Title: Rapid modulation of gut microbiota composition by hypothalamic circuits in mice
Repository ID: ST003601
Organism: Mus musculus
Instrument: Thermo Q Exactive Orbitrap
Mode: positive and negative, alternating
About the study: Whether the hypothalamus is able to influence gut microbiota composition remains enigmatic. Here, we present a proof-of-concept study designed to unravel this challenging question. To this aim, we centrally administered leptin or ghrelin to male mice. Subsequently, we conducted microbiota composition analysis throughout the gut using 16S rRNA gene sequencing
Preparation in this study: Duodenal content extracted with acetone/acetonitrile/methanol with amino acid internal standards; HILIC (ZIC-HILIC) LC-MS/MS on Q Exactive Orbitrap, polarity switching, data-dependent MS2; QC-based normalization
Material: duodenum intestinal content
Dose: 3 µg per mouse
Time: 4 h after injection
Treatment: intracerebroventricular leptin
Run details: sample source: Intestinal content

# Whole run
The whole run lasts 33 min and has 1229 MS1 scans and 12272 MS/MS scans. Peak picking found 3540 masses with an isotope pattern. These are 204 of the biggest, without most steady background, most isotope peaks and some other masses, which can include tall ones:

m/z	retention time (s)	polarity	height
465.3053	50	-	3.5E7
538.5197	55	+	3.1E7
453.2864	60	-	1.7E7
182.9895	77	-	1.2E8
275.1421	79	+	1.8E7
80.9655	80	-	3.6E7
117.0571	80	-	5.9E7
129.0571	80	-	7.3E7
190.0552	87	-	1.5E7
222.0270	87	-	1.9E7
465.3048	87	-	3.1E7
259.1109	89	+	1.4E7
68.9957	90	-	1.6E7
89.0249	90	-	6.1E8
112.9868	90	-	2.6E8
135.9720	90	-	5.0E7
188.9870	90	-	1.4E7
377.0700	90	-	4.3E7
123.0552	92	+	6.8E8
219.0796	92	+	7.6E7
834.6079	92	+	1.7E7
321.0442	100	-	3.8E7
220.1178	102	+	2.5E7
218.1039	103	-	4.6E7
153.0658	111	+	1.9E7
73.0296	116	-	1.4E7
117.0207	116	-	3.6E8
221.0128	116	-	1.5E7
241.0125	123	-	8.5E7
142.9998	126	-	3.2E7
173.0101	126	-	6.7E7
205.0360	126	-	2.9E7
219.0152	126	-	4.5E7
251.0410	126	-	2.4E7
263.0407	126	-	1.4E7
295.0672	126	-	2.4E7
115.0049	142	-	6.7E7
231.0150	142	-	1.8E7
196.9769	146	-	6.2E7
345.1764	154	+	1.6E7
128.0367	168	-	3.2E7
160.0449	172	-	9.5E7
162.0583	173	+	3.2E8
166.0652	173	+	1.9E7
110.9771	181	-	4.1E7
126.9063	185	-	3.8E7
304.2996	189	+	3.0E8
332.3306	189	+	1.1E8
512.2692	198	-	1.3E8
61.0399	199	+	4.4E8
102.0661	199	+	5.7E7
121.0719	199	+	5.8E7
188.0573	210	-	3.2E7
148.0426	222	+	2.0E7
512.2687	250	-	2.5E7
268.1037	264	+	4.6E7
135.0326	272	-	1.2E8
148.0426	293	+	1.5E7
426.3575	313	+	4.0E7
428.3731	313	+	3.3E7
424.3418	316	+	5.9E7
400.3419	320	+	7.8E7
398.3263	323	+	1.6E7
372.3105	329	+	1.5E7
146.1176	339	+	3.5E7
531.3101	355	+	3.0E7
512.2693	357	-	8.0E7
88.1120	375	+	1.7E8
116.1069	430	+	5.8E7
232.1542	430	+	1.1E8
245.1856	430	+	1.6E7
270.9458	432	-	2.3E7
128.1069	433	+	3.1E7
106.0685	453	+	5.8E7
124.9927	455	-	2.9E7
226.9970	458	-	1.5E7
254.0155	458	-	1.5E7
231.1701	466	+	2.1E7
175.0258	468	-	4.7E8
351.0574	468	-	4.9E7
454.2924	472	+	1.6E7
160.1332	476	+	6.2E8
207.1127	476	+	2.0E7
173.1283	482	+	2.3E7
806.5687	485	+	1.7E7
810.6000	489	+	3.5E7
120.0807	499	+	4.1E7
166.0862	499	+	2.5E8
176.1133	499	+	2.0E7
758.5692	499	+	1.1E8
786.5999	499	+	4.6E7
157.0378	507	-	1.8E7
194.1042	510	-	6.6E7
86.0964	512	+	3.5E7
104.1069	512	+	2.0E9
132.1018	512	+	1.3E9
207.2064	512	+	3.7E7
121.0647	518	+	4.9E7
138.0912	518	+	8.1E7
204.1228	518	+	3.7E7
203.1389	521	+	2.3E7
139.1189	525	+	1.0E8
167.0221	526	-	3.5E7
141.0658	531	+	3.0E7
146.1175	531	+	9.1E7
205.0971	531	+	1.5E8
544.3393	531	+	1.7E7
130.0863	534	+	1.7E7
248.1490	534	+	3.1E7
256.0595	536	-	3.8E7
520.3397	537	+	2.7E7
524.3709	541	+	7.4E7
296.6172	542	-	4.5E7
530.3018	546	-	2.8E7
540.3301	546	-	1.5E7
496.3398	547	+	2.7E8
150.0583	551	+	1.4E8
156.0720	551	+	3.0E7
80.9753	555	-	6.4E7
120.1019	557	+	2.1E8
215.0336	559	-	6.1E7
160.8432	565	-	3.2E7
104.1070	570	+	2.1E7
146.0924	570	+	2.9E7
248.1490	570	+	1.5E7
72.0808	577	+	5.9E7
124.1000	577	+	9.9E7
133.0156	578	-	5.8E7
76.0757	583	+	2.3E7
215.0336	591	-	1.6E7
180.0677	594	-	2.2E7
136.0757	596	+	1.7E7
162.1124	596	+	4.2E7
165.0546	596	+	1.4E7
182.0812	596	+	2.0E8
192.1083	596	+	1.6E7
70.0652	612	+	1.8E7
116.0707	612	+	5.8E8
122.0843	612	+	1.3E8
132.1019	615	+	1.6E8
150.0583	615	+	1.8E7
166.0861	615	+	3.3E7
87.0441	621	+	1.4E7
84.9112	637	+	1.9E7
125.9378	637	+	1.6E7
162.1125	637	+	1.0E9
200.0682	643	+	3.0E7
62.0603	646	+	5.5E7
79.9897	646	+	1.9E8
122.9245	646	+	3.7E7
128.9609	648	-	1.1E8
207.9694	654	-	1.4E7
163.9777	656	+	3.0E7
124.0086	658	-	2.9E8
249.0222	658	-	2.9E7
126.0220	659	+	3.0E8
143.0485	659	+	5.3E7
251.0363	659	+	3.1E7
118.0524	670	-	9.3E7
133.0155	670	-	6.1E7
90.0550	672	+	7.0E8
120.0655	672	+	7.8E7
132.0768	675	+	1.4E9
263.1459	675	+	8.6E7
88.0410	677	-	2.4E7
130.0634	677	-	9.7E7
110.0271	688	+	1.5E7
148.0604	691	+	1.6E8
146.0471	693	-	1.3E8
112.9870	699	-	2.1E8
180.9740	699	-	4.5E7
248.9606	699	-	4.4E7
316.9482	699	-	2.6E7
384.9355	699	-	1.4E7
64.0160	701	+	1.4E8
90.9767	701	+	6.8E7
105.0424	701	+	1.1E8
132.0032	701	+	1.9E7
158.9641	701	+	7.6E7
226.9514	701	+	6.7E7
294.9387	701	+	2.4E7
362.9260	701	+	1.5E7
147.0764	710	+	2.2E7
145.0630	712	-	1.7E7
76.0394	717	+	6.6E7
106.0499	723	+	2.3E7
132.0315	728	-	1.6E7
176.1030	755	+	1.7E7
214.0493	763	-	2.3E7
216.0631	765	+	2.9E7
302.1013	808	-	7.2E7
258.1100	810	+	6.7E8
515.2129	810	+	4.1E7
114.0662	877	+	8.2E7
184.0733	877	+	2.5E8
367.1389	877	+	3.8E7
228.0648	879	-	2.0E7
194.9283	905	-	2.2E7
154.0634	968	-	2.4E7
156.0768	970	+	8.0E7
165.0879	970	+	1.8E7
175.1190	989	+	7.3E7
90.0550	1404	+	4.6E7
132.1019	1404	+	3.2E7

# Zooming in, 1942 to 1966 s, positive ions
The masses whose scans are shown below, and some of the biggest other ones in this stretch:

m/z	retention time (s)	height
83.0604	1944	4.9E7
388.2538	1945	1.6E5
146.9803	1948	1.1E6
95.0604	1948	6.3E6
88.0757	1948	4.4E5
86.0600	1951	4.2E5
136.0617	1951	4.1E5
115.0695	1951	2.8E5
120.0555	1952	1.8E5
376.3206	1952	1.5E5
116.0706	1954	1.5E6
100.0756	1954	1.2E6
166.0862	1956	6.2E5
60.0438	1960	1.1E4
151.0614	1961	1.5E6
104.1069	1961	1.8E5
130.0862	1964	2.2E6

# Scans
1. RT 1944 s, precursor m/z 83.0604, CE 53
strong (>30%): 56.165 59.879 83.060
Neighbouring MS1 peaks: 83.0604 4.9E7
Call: The ion is C4H7N2+. A better scan would help confirm this.

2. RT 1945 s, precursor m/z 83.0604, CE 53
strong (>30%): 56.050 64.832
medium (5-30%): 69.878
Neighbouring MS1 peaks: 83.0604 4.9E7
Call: Mass differences fit HCN to 56.050. C4H7N2+; most likely C4H6N2 as [M+H]+. No structure assigned. A better scan would help confirm this. Confidence 0.71.
Possible structures for C4H6N2 [M+H]+ (probability):
- Fomepizole, Cc1cn[nH]c1: 37%
- 1-Methylimidazole, Cn1ccnc1: 11%
- 4-methylimidazole, Cc1cnc[nH]1: 5%
- none of these: 47%

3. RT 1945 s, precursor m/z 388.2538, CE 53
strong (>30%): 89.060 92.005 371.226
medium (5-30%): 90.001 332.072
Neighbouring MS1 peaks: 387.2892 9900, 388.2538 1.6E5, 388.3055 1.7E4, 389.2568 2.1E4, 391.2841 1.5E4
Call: Tentative composition C16H38NO9+. A better scan would help confirm this.

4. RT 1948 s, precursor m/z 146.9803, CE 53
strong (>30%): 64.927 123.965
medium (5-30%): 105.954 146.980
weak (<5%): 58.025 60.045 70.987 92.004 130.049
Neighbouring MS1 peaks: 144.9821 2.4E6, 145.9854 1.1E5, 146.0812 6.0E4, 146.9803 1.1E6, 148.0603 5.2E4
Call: Likely inorganic or metal-containing ion. Confidence 0.80.

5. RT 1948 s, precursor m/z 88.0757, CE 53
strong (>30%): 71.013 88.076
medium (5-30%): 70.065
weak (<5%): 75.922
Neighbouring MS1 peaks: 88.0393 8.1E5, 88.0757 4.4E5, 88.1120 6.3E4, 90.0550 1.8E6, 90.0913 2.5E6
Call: C4H10NO+; most likely C4H9NO as [M+H]+. No structure assigned. Some main peaks are unassigned, so the spectrum may be mixed. The spectrum may be mixed.

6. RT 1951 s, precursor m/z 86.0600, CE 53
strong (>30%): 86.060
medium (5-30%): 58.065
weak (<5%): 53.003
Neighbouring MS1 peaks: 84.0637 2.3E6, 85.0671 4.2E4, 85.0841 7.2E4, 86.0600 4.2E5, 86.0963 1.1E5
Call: The ion is C4H8NO+. Confidence 1.00.

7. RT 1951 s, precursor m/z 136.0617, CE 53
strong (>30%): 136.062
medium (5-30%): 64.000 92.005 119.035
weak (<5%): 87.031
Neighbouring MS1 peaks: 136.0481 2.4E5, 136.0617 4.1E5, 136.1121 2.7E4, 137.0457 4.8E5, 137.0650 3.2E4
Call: The ion is C5H6N5+. Confidence 1.00.

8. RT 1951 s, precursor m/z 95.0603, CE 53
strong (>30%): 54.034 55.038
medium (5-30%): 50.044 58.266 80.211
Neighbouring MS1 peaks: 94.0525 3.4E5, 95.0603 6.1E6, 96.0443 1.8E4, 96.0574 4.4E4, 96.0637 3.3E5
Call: Tentative composition C5H7N2+. Some main peaks are unassigned, so the spectrum may be mixed.

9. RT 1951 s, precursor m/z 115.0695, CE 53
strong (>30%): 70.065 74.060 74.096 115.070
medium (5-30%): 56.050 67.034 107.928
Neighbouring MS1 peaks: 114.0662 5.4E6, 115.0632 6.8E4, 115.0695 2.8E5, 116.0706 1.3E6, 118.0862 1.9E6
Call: The ion is C4H8N3O+. The selected precursor is its M+1 isotope peak.

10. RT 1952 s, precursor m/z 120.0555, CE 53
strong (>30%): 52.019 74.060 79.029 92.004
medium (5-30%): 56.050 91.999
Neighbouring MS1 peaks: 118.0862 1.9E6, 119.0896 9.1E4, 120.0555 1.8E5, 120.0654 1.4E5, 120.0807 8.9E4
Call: Fragment formulas: 79.029 C4H3N2+, 52.019 C3H2N+. The ion is C6H6N3+. Confidence 0.99.

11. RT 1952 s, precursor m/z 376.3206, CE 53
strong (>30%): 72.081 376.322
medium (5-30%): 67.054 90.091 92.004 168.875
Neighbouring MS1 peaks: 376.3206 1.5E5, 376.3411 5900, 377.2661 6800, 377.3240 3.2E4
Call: C24H42NO2+; most likely C24H41NO2 as [M+H]+. No structure assigned. Confidence 0.78.
Possible structures for C24H41NO2 [M+H]+ (probability):
- CCCCCC=CCC=CCC=CCC=CCCCC(=O)OCCN(C)C: 17%
- N-(4-hydroxybutyl)icosa-5,8,11,14-tetraenamide, CCCCCC=CCC=CCC=CCC=CCCCC(=O)NCCCCO: 5%
- none of these: 78%

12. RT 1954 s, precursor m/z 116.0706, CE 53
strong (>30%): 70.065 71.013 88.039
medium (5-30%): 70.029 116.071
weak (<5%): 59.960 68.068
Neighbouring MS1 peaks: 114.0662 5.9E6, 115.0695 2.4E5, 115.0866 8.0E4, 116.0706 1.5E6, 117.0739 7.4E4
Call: Fragment formulas: 88.039 C3H6NO2+, 71.013 C3H3O2+, 70.065 C4H8N+, 70.029 C3H4NO+. C5H10NO2+; most likely C5H9NO2 as [M+H]+. No structure assigned. Confidence 0.97.

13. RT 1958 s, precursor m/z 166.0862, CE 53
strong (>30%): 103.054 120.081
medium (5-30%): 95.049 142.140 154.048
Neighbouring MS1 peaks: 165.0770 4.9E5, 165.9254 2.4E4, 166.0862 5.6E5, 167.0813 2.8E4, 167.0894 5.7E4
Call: Fragment formulas: 120.081 C8H10N+, 103.054 C8H7+, 95.049 C6H7O+. C9H11NO2, seen as [M+H]+; assigned to Phenylalanine, NC(Cc1ccccc1)C(=O)O. Confidence 0.94. Likely class: Carboxylic acids and derivatives.
Possible structures for C9H11NO2 [M+H]+ (probability):
- Phenylalanine, NC(Cc1ccccc1)C(=O)O: 94%
- none of these: 6%

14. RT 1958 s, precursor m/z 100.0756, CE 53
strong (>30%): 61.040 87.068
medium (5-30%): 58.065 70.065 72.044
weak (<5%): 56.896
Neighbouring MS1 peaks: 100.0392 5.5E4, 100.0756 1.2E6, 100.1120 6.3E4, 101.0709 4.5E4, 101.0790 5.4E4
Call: Assigned ions: 72.044 C3H6NO+, 70.065 C4H8N+, 58.065 C3H8N+. The ion is C5H10NO+. Confidence 0.90.

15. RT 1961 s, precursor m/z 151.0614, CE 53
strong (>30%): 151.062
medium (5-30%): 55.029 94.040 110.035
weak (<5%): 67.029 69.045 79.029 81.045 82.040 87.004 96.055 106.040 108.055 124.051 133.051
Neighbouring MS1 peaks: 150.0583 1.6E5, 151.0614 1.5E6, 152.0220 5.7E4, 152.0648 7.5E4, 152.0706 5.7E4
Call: Fragment formulas: 110.035 C4H4N3O+, 94.040 C4H4N3+, 55.029 C2H3N2+. Level 3: related to the [M+H]+ ion of Hypoxanthine, O=c1[nH]cnc2[nH]cnc12, with +CH2 (+14.0157 Da). Ion C6H7N4O+, neutral C6H6N4O. The link is tentative.

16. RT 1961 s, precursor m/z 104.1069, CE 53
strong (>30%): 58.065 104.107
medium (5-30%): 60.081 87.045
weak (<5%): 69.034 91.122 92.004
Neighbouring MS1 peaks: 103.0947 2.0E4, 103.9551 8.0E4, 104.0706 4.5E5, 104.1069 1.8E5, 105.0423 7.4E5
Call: Assigned ions: 60.081 C3H10N+, 58.065 C3H8N+. The ion is C5H14NO+. Confidence 1.00. Likely class: Organonitrogen compounds.

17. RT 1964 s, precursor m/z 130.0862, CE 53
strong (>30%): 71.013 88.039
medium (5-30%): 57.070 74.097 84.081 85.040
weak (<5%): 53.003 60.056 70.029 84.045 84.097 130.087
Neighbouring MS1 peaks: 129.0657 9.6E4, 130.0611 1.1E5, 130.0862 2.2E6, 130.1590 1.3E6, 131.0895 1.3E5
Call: Fragment formulas: 88.039 C3H6NO2+, 84.081 C5H10N+, 74.097 C4H12N+, 71.013 C3H3O2+, 57.070 C4H9+. C6H12NO2+; most likely C6H11NO2 as [M+H]+. No structure assigned. Confidence 0.95.
Possible structures for C6H11NO2 [M+H]+ (probability):
- CC(C)NC(=O)C=CO (in silico): 9%
- 3-propoxyprop-2-enamide, CCCOC=CC(N)=O: 3%
- 3-hydroxy-N-propylprop-2-enamide, CCCNC(=O)C=CO: 3%
- none of these: 85%

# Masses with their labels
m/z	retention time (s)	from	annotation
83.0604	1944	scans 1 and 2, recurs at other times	probably C4H6N2 [M+H]+ (perhaps background, or a peak's tail)
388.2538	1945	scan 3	tentatively C16H38NO9+
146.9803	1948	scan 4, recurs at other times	probably an inorganic or metal-containing ion (perhaps background, or a peak's tail)
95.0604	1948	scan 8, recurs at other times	tentatively C5H7N2+ (the spectrum may be mixed) (perhaps background, or a peak's tail)
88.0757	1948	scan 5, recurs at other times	probably C4H9NO [M+H]+ (the spectrum may be mixed) (perhaps background, or a peak's tail)
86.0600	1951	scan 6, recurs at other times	C4H8NO+ (perhaps background, or a peak's tail)
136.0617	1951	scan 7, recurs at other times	C5H6N5+ (perhaps background, or a peak's tail)
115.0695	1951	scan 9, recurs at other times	perhaps an isotope peak of C4H8N3O+ (perhaps background, or a peak's tail)
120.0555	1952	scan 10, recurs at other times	C6H6N3+ (perhaps background, or a peak's tail)
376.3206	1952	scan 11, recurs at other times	probably C24H41NO2 [M+H]+ (perhaps background, or a peak's tail)
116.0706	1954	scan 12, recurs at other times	probably C5H9NO2 [M+H]+ (perhaps background, or a peak's tail)
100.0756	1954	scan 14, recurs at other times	C5H10NO+ (perhaps background, or a peak's tail)
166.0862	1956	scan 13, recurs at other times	Phenylalanine, C9H11NO2 [M+H]+ (perhaps background, or a peak's tail)
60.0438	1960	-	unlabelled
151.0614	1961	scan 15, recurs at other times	probably C6H6N4O [M+H]+ (perhaps background, or a peak's tail)
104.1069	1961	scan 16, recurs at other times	C5H14NO+ (perhaps background, or a peak's tail)
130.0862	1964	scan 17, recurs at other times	probably C6H11NO2 [M+H]+ (perhaps background, or a peak's tail)